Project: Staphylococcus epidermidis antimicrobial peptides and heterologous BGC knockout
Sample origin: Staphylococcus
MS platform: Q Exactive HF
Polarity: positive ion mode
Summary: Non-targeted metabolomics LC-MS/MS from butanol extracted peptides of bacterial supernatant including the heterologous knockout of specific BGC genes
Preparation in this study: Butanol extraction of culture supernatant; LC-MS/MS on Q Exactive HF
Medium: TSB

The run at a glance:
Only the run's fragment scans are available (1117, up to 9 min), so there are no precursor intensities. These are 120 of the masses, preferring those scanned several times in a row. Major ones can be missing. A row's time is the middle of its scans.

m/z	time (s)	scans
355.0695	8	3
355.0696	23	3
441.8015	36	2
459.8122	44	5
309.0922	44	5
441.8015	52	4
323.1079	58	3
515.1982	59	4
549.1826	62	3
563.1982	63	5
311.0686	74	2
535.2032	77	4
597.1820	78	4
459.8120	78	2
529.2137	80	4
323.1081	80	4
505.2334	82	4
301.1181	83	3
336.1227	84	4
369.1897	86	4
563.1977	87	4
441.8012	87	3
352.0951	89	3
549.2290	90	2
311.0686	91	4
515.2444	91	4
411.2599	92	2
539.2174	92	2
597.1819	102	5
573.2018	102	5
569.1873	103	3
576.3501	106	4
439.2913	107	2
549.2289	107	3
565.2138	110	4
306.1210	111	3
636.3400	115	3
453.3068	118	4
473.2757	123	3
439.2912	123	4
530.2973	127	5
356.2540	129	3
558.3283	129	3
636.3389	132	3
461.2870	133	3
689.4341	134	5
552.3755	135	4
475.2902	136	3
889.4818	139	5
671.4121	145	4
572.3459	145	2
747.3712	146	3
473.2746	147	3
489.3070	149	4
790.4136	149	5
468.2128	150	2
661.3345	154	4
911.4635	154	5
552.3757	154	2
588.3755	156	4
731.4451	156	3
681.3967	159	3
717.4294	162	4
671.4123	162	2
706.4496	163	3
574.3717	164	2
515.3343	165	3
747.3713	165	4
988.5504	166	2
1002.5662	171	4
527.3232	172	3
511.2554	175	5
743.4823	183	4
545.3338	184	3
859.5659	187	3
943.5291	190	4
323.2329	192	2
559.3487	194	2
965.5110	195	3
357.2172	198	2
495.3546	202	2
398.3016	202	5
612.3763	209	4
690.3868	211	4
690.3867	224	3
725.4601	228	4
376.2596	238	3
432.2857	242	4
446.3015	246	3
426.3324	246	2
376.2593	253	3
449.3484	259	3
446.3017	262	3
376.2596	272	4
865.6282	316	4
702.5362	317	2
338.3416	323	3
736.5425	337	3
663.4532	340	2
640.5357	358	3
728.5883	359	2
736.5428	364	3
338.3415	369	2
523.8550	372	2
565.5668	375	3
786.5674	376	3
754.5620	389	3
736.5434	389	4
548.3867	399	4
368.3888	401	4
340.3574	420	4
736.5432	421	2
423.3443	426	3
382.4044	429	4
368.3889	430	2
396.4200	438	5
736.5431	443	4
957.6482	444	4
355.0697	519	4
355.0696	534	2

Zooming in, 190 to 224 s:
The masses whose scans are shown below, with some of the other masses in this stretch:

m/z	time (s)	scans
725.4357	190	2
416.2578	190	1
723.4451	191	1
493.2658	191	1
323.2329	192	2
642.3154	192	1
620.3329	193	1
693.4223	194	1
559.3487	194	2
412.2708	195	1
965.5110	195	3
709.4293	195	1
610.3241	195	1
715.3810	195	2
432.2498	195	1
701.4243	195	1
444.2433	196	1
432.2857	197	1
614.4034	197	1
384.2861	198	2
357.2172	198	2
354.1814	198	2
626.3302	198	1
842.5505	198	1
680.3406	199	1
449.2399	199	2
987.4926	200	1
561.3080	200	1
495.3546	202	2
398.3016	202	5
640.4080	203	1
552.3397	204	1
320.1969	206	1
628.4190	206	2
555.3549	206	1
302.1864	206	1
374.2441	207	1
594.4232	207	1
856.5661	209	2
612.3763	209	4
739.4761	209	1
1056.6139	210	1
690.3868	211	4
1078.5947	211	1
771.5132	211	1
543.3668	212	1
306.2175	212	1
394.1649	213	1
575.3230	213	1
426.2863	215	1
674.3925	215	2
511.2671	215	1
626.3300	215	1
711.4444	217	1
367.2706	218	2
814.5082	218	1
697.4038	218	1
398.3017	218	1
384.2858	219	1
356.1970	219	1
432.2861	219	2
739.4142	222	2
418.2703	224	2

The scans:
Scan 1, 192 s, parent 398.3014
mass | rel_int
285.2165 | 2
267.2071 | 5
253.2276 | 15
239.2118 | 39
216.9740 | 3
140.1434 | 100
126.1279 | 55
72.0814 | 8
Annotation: Ion formula probably C21H40N3O4+.
Peak formulas, by exact mass: 72.0814 = C4H10N+; 126.1279 = C8H16N+; 140.1434 = C9H18N+; 239.2118 = C14H27N2O+; 253.2276 = C15H29N2O+; 267.2071 = C15H27N2O2+

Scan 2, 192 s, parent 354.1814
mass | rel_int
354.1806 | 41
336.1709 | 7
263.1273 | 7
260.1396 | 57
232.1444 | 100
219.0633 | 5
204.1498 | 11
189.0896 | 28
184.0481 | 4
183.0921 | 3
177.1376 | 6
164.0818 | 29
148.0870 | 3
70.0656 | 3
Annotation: C20H24N3O3+; most likely C20H23N3O3 as [M+H]+. No structure assigned.
Peak formulas, by exact mass: 164.0818 = C8H10N3O+; 189.0896 = C10H11N3O+•; 204.1498 = C12H18N3+; 232.1444 = C13H18N3O+; 260.1396 = C14H18N3O2+ (C6H6O lost); 336.1709 = C20H22N3O2+ (H2O lost); 354.1806 = C20H24N3O3+ (precursor)

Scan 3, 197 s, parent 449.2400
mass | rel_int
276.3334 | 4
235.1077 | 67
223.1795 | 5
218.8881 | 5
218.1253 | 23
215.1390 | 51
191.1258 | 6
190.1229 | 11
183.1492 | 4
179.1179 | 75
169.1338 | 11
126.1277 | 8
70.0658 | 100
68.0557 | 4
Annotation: C22H33N4O6+; most likely C22H32N4O6 as [M+H]+. No structure assigned.
Peak formulas, by exact mass: 70.0658 = C4H8N+; 126.1277 = C8H16N+; 169.1338 = C9H17N2O+; 179.1179 = C10H15N2O+; 183.1492 = C10H19N2O+; 190.1229 = C12H16NO+; 215.1390 = C10H19N2O3+; 235.1077 = C12H15N2O3+

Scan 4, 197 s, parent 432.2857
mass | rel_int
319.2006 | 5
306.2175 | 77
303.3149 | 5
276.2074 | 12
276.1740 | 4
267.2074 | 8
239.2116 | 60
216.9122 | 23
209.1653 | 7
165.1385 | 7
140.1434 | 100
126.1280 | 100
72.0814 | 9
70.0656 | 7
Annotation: The ion is C24H38N3O4+.
Peak formulas, by exact mass: 70.0656 = C4H8N+; 72.0814 = C4H10N+; 126.1280 = C8H16N+; 140.1434 = C9H18N+; 165.1385 = C10H17N2+; 209.1653 = C12H21N2O+; 239.2116 = C14H27N2O+; 267.2074 = C15H27N2O2+; 276.2074 = C16H26N3O+; 306.2175 = C17H28N3O2+
Chance of each structure for C24H37N3O4 [M+H]+: 11% CC(C)CC1NC(C(C)C)N(C(C(=O)NC(Cc2ccccc2)C(=O)O)C(C)C)C1=O (in silico); 89% something else

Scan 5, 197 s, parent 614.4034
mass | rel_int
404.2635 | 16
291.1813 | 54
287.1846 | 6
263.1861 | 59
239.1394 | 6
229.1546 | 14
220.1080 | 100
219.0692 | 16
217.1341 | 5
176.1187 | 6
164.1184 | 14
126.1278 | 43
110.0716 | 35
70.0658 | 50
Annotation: Fragments with one fitting formula: 164.1184 C9H14N3+, 126.1278 C8H16N+, 110.0716 C5H8N3+, 70.0658 C4H8N+.

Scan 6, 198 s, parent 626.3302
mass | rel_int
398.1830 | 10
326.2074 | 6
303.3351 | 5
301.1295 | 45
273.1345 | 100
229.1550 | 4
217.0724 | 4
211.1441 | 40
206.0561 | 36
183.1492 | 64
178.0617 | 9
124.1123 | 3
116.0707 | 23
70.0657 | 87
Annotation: C31H44N7O7+; most likely C31H43N7O7 as [M+H]+. No structure assigned.
Peak formulas, by exact mass: 70.0657 = C4H8N+; 116.0707 = C5H10NO2+; 178.0617 = C8H8N3O2+; 183.1492 = C10H19N2O+; 206.0561 = C9H8N3O3+; 211.1441 = C11H19N2O2+; 229.1550 = C11H21N2O3+; 326.2074 = C16H28N3O4+; 398.1830 = C20H24N5O4+

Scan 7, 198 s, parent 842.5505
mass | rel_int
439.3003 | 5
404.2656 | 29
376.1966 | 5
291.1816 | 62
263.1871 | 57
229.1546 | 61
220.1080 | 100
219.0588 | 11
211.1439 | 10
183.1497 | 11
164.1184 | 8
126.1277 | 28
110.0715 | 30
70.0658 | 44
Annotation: Fragments with one fitting formula: 164.1184 C9H14N3+, 126.1277 C8H16N+, 110.0715 C5H8N3+, 70.0658 C4H8N+.

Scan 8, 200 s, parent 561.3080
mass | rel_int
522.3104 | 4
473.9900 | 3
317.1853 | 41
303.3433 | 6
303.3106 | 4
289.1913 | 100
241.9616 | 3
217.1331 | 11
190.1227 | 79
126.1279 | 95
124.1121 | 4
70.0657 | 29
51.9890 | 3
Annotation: Fragments with one fitting formula: 126.1279 C8H16N+, 70.0657 C4H8N+.

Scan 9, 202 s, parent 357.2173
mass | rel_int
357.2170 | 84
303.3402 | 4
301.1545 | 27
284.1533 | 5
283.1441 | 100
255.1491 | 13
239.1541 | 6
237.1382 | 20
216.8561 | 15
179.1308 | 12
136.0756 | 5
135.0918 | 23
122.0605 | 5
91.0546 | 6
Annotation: C21H29N2O3+; most likely C21H28N2O3 as [M+H]+. No structure assigned.
Peak formulas, by exact mass: 91.0546 = C7H7+; 122.0605 = C7H8NO+; 135.0918 = C8H11N2+; 136.0756 = C8H10NO+; 179.1308 = C11H17NO+•; 239.1541 = C16H19N2+; 255.1491 = C16H19N2O+; 283.1441 = C17H19N2O2+ (C4H10O lost); 301.1545 = C17H21N2O3+ (C4H8 lost); 357.2170 = C21H29N2O3+ (precursor)

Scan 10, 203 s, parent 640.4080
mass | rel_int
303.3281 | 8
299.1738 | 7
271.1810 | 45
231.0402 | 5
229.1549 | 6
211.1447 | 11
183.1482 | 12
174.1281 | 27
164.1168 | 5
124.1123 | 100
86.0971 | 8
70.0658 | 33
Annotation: Fragments with one fitting formula: 174.1281 C12H16N+, 124.1123 C8H14N+, 86.0971 C5H12N+, 70.0658 C4H8N+.

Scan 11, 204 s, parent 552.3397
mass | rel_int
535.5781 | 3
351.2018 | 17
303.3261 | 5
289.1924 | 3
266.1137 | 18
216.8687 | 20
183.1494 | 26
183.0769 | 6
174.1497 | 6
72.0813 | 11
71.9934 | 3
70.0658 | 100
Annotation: Fragments with one fitting formula: 174.1497 C9H20NO2+, 72.0813 C4H10N+, 70.0658 C4H8N+.

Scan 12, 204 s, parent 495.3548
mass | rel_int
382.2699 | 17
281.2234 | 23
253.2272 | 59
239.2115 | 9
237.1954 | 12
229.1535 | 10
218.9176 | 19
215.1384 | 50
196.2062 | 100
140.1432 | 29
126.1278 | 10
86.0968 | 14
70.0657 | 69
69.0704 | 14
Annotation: Fragments with one fitting formula: 126.1278 C8H16N+, 86.0968 C5H12N+, 70.0657 C4H8N+, 69.0704 C5H9+.

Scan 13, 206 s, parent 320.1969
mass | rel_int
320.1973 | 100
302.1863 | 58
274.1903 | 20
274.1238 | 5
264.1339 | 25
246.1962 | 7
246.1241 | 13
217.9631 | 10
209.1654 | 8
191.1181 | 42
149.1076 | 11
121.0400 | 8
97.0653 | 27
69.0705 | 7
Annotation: The ion is C17H26N3O3+.
Peak formulas, by exact mass: 69.0705 = C5H9+; 97.0653 = C6H9O+; 121.0400 = C6H5N2O+; 149.1076 = C9H13N2+; 191.1181 = C11H15N2O+; 209.1654 = C12H21N2O+; 246.1241 = C13H16N3O2+ (C4H10O lost); 246.1962 = C15H24N3+ (C2H2O3 lost); 302.1863 = C17H24N3O2+ (H2O lost); 320.1973 = C17H26N3O3+ (precursor)

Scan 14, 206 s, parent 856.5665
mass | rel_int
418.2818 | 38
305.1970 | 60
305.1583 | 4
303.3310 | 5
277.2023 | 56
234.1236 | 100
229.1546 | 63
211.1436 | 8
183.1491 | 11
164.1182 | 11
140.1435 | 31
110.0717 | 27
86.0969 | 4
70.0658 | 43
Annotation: Fragments with one fitting formula: 164.1182 C9H14N3+, 140.1435 C9H18N+, 110.0717 C5H8N3+, 70.0658 C4H8N+.

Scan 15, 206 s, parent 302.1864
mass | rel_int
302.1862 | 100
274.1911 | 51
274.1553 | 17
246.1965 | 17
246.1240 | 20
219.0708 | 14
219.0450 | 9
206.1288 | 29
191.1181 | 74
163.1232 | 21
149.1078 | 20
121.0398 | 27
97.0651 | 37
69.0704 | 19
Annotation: The ion is C17H24N3O2+. Another ion of the same compound would help confirm this.
Peak formulas, by exact mass: 69.0704 = C5H9+; 97.0651 = C6H9O+; 121.0398 = C6H5N2O+; 149.1078 = C9H13N2+; 163.1232 = C10H15N2+; 191.1181 = C11H15N2O+; 206.1288 = C11H16N3O+ (C6H8O lost); 246.1240 = C13H16N3O2+ (C4H8 lost); 246.1965 = C15H24N3+ (C2O2 lost); 274.1553 = C15H20N3O2+ (C2H4 lost); 302.1862 = C17H24N3O2+ (precursor)

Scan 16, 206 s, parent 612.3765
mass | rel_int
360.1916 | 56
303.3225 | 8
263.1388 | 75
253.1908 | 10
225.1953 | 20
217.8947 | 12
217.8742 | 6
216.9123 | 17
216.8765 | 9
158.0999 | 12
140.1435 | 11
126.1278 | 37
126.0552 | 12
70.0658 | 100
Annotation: Fragments with one fitting formula: 140.1435 C9H18N+, 126.1278 C8H16N+, 126.0552 C6H8NO2+, 70.0658 C4H8N+.

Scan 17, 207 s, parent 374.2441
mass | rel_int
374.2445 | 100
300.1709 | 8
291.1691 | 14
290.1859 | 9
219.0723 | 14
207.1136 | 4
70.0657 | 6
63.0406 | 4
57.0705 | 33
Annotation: The ion is C21H32N3O3+. Another ion of the same compound would help confirm this.
Peak formulas, by exact mass: 57.0705 = C4H9+; 70.0657 = C4H8N+; 207.1136 = C11H15N2O2+; 300.1709 = C17H22N3O2+ (C4H10O lost); 374.2445 = C21H32N3O3+ (precursor)

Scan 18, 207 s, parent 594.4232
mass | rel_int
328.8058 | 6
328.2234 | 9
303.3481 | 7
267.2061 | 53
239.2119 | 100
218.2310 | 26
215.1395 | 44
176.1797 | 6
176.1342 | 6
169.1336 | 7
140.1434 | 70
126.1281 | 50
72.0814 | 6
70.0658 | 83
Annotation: Fragments with one fitting formula: 169.1336 C9H17N2O+, 140.1434 C9H18N+, 126.1281 C8H16N+, 72.0814 C4H10N+, 70.0658 C4H8N+.

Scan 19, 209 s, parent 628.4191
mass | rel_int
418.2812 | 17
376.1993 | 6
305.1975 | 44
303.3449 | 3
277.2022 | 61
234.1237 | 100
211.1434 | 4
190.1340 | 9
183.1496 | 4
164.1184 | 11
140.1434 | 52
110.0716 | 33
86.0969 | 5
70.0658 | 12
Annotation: Fragments with one fitting formula: 164.1184 C9H14N3+, 140.1434 C9H18N+, 110.0716 C5H8N3+, 86.0969 C5H12N+.

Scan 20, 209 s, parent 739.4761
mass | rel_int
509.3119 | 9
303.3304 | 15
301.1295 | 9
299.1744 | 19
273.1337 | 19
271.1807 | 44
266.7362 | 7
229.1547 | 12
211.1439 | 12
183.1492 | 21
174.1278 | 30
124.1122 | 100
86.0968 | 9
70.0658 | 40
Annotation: Fragments with one fitting formula: 174.1278 C12H16N+, 124.1122 C8H14N+, 86.0968 C5H12N+, 70.0658 C4H8N+.

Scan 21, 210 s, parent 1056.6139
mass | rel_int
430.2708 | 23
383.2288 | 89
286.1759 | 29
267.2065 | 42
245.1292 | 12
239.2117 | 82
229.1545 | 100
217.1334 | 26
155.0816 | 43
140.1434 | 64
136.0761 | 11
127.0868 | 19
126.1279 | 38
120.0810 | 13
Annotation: Fragments with one fitting formula: 155.0816 C7H11N2O2+, 140.1434 C9H18N+, 136.0761 C8H10NO+, 127.0868 C6H11N2O+, 126.1279 C8H16N+, 120.0810 C8H10N+.

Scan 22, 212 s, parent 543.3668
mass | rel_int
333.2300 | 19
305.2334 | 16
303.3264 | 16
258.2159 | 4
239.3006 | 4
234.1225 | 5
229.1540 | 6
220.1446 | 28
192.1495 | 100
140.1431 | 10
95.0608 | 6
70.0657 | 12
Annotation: Fragments with one fitting formula: 95.0608 C5H7N2+, 70.0657 C4H8N+.

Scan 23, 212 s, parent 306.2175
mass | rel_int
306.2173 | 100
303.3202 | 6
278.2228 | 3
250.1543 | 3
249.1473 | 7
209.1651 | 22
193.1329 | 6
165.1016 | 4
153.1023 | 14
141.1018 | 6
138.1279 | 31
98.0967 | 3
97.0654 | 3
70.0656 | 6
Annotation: C17H28N3O2+; most likely C17H27N3O2 as [M+H]+. No structure assigned.
Peak formulas, by exact mass: 70.0656 = C4H8N+; 97.0654 = C6H9O+; 98.0967 = C6H12N+; 138.1279 = C9H16N+; 141.1018 = C7H13N2O+; 153.1023 = C8H13N2O+; 209.1651 = C12H21N2O+ (C5H7NO lost); 249.1473 = C13H19N3O2+•; 278.2228 = C16H28N3O+ (CO lost); 306.2173 = C17H28N3O2+ (precursor)

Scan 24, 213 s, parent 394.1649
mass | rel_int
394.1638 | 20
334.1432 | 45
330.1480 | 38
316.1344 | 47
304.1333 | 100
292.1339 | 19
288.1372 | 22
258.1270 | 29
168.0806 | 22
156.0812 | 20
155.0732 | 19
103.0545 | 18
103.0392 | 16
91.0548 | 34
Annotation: C23H24NO5+; most likely C23H23NO5 as [M+H]+. No structure assigned.
Peak formulas, by exact mass: 91.0548 = C7H7+; 103.0392 = C4H7O3+; 103.0545 = C8H7+; 155.0732 = C11H9N+•; 156.0812 = C11H10N+; 168.0806 = C12H10N+; 288.1372 = C17H20O4+•; 292.1339 = C19H18NO2+; 304.1333 = C20H18NO2+ (C3H6O3 lost); 316.1344 = C21H18NO2+ (C2H6O3 lost); 330.1480 = C19H22O5+•; 394.1638 = C23H24NO5+ (precursor)

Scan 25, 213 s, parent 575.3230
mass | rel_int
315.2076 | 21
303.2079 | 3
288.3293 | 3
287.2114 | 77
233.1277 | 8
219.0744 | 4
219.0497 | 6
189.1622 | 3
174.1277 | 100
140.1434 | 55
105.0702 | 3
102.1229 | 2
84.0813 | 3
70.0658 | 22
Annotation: Fragments with one fitting formula: 174.1277 C12H16N+, 140.1434 C9H18N+, 70.0658 C4H8N+.

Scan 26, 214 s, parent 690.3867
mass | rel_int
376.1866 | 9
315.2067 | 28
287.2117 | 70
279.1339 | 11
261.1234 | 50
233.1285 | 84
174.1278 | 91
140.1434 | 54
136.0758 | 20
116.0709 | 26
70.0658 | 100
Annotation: Ion formula probably C38H52N5O7+.
Peak formulas, by exact mass: 70.0658 = C4H8N+; 116.0709 = C5H10NO2+; 136.0758 = C8H10NO+; 140.1434 = C9H18N+; 174.1278 = C12H16N+; 233.1285 = C13H17N2O2+; 261.1234 = C14H17N2O3+; 279.1339 = C14H19N2O4+; 287.2117 = C18H27N2O+; 315.2067 = C19H27N2O2+; 376.1866 = C19H26N3O5+

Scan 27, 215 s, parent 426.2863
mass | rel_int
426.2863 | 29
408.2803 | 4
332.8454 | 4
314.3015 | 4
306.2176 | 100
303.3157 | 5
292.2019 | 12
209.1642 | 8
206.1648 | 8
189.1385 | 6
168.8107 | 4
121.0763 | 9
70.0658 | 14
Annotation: Ion formula probably C24H36N5O2+.
Peak formulas, by exact mass: 70.0658 = C4H8N+; 121.0763 = C7H9N2+; 189.1385 = C12H17N2+; 206.1648 = C12H20N3+; 292.2019 = C16H26N3O2+; 306.2176 = C17H28N3O2+; 426.2863 = C24H36N5O2+ (precursor)
Chance of each structure for C24H35N5O2 [M+H]+: 46% CC1(CC(=O)N2CCC3(CC2)CC3CNC(=O)N2Cc3ccncc3C2)CCNCC1; 54% something else

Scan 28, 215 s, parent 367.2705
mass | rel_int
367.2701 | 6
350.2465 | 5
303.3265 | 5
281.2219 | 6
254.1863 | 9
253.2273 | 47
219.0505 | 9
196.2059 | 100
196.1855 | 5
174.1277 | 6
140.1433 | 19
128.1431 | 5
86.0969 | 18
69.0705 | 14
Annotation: Fragments with one fitting formula: 174.1277 C12H16N+, 140.1433 C9H18N+, 86.0969 C5H12N+, 69.0705 C5H9+.

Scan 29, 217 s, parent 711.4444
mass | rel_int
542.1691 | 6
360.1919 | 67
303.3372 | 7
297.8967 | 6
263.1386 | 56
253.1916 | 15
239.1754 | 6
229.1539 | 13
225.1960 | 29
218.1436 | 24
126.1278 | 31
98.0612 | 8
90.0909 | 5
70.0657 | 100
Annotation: Fragments with one fitting formula: 126.1278 C8H16N+, 70.0657 C4H8N+.

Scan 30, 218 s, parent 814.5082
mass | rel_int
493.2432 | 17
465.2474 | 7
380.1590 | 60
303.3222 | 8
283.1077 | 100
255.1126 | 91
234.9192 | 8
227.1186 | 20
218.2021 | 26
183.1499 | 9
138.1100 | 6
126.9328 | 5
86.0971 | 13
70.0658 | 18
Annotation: Fragments with one fitting formula: 86.0971 C5H12N+, 70.0658 C4H8N+.

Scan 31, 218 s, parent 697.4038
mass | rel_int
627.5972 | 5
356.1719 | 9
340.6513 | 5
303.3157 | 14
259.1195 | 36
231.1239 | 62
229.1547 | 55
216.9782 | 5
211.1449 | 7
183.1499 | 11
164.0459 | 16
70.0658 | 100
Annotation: Ion formula probably C35H53N8O7+.
Peak formulas, by exact mass: 70.0658 = C4H8N+; 164.0459 = C7H6N3O2+; 183.1499 = C10H19N2O+; 211.1449 = C11H19N2O2+; 229.1547 = C11H21N2O3+; 259.1195 = C13H15N4O2+

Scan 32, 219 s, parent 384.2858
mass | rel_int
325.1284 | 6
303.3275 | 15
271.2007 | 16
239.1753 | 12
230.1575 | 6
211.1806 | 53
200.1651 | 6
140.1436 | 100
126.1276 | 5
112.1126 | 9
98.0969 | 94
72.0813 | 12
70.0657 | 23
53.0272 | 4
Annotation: C20H38N3O4+; most likely C20H37N3O4 as [M+H]+. No structure assigned.
Peak formulas, by exact mass: 70.0657 = C4H8N+; 72.0813 = C4H10N+; 98.0969 = C6H12N+; 112.1126 = C7H14N+; 126.1276 = C8H16N+; 140.1436 = C9H18N+; 200.1651 = C11H22NO2+; 211.1806 = C12H23N2O+; 239.1753 = C13H23N2O2+

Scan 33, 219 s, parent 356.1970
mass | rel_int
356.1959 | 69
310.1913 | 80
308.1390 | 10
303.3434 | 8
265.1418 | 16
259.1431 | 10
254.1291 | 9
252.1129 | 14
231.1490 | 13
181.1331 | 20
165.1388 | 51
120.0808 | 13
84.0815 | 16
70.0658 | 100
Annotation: C20H26N3O3+; most likely C20H25N3O3 as [M+H]+. No structure assigned.
Peak formulas, by exact mass: 70.0658 = C4H8N+; 84.0815 = C5H10N+; 120.0808 = C8H10N+; 165.1388 = C10H17N2+; 181.1331 = C10H17N2O+; 231.1490 = C14H19N2O+; 252.1129 = C15H14N3O+; 254.1291 = C15H16N3O+; 310.1913 = C19H24N3O+ (CH2O2 lost); 356.1959 = C20H26N3O3+ (precursor)

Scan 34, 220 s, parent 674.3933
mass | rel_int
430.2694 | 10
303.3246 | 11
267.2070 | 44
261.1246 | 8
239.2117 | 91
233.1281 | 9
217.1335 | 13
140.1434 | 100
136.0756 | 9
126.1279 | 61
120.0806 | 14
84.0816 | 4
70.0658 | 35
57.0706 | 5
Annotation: Fragments with one fitting formula: 140.1434 C9H18N+, 136.0756 C8H10NO+, 126.1279 C8H16N+, 120.0806 C8H10N+, 70.0658 C4H8N+.

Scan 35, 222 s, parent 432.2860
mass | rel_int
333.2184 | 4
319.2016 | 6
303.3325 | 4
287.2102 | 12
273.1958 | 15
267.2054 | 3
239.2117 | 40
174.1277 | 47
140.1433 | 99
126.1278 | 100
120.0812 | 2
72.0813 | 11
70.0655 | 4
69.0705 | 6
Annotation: Ion formula probably C24H38N3O4+.
Peak formulas, by exact mass: 69.0705 = C5H9+; 72.0813 = C4H10N+; 126.1278 = C8H16N+; 140.1433 = C9H18N+; 174.1277 = C12H16N+; 239.2117 = C14H27N2O+; 319.2016 = C18H27N2O3+; 333.2184 = C19H29N2O3+ (C5H9NO lost)

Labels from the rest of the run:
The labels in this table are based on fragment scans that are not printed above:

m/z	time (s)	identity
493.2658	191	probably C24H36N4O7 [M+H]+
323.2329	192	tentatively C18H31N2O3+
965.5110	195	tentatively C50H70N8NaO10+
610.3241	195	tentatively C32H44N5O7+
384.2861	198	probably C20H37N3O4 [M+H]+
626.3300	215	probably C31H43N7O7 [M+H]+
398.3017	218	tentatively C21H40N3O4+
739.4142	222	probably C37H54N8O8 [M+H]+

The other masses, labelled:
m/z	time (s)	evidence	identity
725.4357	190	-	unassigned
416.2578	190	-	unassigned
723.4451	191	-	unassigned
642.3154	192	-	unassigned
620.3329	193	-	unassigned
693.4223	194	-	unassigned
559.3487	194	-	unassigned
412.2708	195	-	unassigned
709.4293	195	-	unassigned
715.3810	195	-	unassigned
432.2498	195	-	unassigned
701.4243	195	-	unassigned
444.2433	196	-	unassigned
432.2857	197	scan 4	C24H38N3O4+
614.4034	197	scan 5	unassigned
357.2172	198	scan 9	probably C21H28N2O3 [M+H]+
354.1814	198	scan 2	probably C20H23N3O3 [M+H]+
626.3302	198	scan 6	probably C31H43N7O7 [M+H]+
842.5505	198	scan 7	unassigned
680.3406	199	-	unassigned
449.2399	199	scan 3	probably C22H32N4O6 [M+H]+
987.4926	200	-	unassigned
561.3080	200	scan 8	unassigned
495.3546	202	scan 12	unassigned
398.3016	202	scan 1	tentatively C21H40N3O4+
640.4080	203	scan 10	unassigned
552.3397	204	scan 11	unassigned
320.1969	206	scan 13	C17H26N3O3+
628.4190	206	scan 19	unassigned
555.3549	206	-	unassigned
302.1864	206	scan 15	probably C17H24N3O2+
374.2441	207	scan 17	probably C21H32N3O3+
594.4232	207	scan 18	unassigned
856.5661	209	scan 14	unassigned
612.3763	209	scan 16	unassigned
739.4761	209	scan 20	unassigned
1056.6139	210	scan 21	unassigned
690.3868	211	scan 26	tentatively C38H52N5O7+
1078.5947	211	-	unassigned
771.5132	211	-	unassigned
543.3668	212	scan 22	unassigned
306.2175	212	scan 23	probably C17H27N3O2 [M+H]+
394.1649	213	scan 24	probably C23H23NO5 [M+H]+
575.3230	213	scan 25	unassigned
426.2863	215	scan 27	tentatively C24H36N5O2+
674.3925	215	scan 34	unassigned
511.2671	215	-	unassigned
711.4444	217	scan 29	unassigned
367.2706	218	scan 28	unassigned
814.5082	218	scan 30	unassigned
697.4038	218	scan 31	tentatively C35H53N8O7+
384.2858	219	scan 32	probably C20H37N3O4 [M+H]+
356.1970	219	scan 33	probably C20H25N3O3 [M+H]+
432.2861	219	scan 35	tentatively C24H38N3O4+
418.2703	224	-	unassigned